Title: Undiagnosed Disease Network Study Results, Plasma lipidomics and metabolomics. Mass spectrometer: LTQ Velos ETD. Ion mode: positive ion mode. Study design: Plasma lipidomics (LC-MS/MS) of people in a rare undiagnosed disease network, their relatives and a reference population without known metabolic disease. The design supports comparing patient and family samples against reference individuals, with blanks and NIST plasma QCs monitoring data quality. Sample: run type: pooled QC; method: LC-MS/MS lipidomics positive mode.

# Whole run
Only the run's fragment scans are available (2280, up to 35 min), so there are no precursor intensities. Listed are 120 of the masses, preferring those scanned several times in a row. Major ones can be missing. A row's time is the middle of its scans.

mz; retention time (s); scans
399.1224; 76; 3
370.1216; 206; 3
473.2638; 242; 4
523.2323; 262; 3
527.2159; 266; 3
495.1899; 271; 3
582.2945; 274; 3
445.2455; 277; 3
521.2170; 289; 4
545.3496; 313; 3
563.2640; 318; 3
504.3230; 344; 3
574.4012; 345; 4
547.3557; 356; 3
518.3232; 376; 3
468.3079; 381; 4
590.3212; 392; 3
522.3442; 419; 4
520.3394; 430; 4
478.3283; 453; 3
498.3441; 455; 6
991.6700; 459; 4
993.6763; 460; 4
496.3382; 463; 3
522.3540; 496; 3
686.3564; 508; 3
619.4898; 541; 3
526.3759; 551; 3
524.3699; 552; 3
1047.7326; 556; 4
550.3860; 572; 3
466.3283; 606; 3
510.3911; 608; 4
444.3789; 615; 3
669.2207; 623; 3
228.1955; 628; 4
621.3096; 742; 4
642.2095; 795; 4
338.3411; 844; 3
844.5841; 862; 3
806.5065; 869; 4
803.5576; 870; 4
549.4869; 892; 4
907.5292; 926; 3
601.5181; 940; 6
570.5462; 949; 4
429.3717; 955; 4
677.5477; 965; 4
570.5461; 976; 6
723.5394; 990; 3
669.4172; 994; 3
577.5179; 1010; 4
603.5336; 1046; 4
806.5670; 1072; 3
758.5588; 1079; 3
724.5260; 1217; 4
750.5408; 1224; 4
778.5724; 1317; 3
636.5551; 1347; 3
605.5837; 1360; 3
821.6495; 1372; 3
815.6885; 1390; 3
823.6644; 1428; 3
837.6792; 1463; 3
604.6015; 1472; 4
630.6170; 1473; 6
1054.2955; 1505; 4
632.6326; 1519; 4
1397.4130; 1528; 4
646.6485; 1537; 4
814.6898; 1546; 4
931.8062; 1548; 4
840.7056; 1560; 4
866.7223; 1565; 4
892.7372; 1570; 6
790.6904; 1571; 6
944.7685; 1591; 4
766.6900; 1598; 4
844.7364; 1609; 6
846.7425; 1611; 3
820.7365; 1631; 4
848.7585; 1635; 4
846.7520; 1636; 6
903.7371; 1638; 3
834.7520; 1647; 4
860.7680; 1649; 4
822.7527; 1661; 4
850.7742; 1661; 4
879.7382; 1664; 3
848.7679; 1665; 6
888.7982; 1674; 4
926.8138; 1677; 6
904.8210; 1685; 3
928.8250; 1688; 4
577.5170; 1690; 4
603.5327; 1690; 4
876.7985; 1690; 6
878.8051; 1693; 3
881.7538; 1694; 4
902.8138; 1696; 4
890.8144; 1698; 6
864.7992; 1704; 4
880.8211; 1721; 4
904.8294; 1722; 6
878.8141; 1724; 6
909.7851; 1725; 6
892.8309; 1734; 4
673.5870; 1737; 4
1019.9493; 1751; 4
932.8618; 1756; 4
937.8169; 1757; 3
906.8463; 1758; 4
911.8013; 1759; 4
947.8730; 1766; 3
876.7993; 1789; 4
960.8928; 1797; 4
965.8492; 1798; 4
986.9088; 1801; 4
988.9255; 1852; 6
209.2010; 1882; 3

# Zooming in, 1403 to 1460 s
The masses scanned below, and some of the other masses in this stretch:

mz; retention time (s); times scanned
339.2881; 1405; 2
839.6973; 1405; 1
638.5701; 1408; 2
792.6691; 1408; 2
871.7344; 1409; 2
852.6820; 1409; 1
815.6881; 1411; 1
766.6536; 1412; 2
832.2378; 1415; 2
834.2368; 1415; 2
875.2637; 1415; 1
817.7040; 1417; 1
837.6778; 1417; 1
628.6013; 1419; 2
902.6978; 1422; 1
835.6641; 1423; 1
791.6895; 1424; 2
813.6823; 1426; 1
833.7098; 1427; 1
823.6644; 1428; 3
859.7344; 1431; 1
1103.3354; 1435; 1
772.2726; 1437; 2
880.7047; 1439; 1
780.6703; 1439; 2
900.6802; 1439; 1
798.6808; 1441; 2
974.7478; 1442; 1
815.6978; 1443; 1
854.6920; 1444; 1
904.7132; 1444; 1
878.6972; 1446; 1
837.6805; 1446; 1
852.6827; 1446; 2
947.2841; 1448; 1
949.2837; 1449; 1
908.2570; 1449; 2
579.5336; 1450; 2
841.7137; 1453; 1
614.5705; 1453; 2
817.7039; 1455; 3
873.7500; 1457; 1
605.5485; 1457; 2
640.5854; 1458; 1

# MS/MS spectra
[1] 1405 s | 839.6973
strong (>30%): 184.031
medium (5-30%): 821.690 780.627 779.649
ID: Likely formula C49H95N2O6P ([M+H]+, ion C49H96N2O6P+). Confidence 0.85. Likely class: Sphingolipids. A better scan would help confirm this.
Peak assignments:
  821.690: C49H94N2O5P+ (H2O lost)
  780.627: C46H87NO6P+ (C3H9N lost)

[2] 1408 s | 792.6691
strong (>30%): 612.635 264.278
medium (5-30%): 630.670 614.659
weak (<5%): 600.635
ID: Best ion formula, uncertain: C48H90NO7+. Some main peaks are unassigned, so the spectrum may be mixed.

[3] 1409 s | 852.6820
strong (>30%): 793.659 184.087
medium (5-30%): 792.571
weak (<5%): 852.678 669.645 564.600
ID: Best ion formula, uncertain: C50H95NO7P+. A better scan would help confirm this. Confidence 0.72.

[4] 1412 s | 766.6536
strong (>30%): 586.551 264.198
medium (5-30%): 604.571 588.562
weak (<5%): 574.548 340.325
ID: Likely formula C46H89NO8 ([M+H-H2O]+, ion C46H88NO7+). A better scan would help confirm this. Confidence 0.92.
Peak assignments:
  588.562: C43H72+•

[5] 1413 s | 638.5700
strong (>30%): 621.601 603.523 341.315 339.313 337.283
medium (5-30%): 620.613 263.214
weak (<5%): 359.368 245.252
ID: Best ion formula, uncertain: C39H76NO5+. Some main peaks are unassigned, so the spectrum may be mixed.

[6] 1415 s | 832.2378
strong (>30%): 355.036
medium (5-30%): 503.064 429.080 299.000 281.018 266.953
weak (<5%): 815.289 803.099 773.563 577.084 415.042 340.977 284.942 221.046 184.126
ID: Likely siloxane background ion. A better scan would help confirm this. Confidence 0.93.

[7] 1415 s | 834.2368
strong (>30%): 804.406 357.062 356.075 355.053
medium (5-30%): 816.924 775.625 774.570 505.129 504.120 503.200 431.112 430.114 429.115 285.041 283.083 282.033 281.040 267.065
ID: Likely siloxane background ion. A better scan would help confirm this. Confidence 0.93.

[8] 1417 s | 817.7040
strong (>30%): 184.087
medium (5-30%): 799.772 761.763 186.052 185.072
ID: Best ion formula, uncertain: C47H96N2O6P+. The selected precursor is its M+2 isotope peak.

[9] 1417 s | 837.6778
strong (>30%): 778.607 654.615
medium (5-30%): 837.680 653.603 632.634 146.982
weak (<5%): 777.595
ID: Probably SM 42:1;O2, C47H95N2O6P, as [M+Na]+. Confidence 0.87.
Peak assignments:
  837.680: precursor
  778.607: C44H86NNaO6P+ (C3H9N lost)
  654.615: C42H81NNaO2+
  632.634: C42H82NO2+
  146.982: C2H5NaO4P+

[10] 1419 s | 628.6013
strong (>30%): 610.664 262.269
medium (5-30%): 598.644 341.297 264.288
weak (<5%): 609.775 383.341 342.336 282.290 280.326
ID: The ion is C42H78NO2+. A better scan would help confirm this. Some main peaks are unassigned, so the spectrum may be mixed.

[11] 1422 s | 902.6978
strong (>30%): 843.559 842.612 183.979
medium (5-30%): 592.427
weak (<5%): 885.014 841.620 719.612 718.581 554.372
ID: Best ion formula, uncertain: C54H97NO7P+. A better scan would help confirm this.

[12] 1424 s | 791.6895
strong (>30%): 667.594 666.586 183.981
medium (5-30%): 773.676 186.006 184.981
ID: Best ion formula, uncertain: C45H94N2O6P+. The selected precursor is its M+2 isotope peak.

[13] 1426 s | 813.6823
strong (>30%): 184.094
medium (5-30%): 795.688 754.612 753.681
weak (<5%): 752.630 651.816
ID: Best ion formula, uncertain: C47H94N2O6P+. A better scan would help confirm this.

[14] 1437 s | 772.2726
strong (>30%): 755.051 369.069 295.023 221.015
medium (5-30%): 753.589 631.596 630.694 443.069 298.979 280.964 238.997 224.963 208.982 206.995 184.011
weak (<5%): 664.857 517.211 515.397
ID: Likely siloxane background ion. A better scan would help confirm this. Confidence 0.93.

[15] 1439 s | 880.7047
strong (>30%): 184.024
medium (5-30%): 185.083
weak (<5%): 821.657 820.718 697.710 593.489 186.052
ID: Best ion formula, uncertain: C52H97NO7P+. The selected precursor is its M+2 isotope peak.

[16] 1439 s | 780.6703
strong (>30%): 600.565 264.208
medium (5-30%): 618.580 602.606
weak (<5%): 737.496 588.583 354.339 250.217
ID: The ion is C47H90NO7+. A better scan would help confirm this.

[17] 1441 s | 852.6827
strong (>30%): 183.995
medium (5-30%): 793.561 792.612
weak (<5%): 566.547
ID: Probably PC O-42:4, C50H94NO7P, as [M+H]+. A better scan would help confirm this. Confidence 0.75.

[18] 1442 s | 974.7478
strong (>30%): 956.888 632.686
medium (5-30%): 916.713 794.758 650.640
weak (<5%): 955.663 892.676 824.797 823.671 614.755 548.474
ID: Best ion formula, uncertain: C54H104NO13+. Some main peaks are unassigned, so the spectrum may be mixed.

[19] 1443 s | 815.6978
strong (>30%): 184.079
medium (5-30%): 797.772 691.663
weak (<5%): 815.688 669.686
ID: Best ion formula, uncertain: C47H96N2O6P+. Some main peaks are unassigned, so the spectrum may be mixed.

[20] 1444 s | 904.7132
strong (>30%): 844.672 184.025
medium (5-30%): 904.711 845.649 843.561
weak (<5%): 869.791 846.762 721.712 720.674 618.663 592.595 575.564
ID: Best ion formula, uncertain: C54H99NO7P+. A better scan would help confirm this.

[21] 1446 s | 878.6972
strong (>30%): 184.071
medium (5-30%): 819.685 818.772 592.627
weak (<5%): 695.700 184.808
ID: Best ion formula, uncertain: C52H97NO7P+. A better scan would help confirm this.

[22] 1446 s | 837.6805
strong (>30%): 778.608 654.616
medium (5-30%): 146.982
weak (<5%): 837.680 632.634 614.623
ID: Probably SM 42:1;O2, C47H95N2O6P, as [M+Na]+. Confidence 0.83.
Peak assignments:
  837.680: precursor
  778.608: C44H86NNaO6P+ (C3H9N lost)
  146.982: C2H5NaO4P+

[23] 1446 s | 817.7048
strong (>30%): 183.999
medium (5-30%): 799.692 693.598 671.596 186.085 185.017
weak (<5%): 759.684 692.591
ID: Best ion formula, uncertain: C55H93O4+. Some main peaks are unassigned, so the spectrum may be mixed.

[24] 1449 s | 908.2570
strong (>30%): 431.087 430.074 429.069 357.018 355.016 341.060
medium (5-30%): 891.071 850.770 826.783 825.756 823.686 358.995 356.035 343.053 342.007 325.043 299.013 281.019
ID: Likely siloxane background ion. A better scan would help confirm this. Confidence 0.93.

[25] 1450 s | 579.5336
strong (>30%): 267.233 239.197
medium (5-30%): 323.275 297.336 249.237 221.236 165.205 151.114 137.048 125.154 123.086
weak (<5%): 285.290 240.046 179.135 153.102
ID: The ion is C37H71O4+. A better scan would help confirm this.

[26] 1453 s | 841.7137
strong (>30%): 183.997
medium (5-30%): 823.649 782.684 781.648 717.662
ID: Best ion formula, uncertain: C49H98N2O6P+. A better scan would help confirm this. Some main peaks are unassigned, so the spectrum may be mixed.

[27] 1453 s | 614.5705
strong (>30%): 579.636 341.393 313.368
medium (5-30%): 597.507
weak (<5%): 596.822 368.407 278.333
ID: Best ion formula, uncertain: C37H76NO5+. A better scan would help confirm this. Some main peaks are unassigned, so the spectrum may be mixed.

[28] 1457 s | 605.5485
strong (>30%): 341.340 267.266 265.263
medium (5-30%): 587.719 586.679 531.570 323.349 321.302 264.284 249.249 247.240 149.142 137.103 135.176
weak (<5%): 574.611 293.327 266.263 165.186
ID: Best ion formula, uncertain: C39H73O4+.

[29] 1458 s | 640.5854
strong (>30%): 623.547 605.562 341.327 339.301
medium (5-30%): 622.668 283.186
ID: Best ion formula, uncertain: C39H78NO5+. A better scan would help confirm this. Some main peaks are unassigned, so the spectrum may be mixed.

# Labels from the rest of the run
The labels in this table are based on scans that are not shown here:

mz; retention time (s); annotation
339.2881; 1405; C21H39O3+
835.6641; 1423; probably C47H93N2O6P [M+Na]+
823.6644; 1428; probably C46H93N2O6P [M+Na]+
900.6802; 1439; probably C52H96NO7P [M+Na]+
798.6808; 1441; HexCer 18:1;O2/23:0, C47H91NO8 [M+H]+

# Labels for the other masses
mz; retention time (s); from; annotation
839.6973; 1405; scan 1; probably C49H95N2O6P [M+H]+
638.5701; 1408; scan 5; tentatively C39H76NO5+ (the spectrum may be mixed)
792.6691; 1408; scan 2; tentatively C48H90NO7+ (the spectrum may be mixed)
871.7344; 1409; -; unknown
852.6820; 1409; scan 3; tentatively C50H95NO7P+
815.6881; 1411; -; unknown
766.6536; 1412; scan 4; probably C46H89NO8 [M+H-H2O]+
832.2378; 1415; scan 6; probably a siloxane background ion
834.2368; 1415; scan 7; probably a siloxane background ion
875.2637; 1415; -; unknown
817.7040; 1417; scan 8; perhaps an isotope peak of C47H96N2O6P+
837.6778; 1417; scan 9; likely SM 42:1;O2, C47H95N2O6P [M+Na]+
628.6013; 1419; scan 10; probably C42H78NO2+ (the spectrum may be mixed)
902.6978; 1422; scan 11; tentatively C54H97NO7P+
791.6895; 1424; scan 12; perhaps an isotope peak of C45H94N2O6P+
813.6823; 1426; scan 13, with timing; probably [M+H]+ of the molecule that gives 835.6641 (C47H93N2O6P)
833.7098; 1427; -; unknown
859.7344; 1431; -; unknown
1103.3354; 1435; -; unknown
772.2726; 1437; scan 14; probably a siloxane background ion
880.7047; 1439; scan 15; perhaps an isotope peak of C52H97NO7P+
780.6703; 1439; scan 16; probably C47H90NO7+
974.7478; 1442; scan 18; tentatively C54H104NO13+ (the spectrum may be mixed)
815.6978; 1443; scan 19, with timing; probably [M+H]+ of the molecule that gives 837.6805 (likely SM 42:1;O2)
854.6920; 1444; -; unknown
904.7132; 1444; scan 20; tentatively C54H99NO7P+
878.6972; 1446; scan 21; tentatively C52H97NO7P+
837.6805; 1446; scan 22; likely SM 42:1;O2, C47H95N2O6P [M+Na]+
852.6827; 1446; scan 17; likely PC O-42:4, C50H94NO7P [M+H]+
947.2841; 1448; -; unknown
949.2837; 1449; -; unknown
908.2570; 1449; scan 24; probably a siloxane background ion
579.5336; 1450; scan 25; probably C37H71O4+
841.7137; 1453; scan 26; tentatively C49H98N2O6P+ (the spectrum may be mixed)
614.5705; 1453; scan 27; tentatively C37H76NO5+ (the spectrum may be mixed)
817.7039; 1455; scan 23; tentatively C55H93O4+ (the spectrum may be mixed)
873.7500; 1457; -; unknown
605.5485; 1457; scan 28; tentatively C39H73O4+
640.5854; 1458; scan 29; tentatively C39H78NO5+ (the spectrum may be mixed)

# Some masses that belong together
- At 1423 s, 2 masses probably come from one molecule, C47H93N2O6P: 835.6641 [M+Na]+ and 813.6823 [M+H]+.
- At 1446 s, 2 masses probably come from one molecule, likely SM 42:1;O2 (C47H95N2O6P): 837.6805 [M+Na]+ and 815.6978 [M+H]+.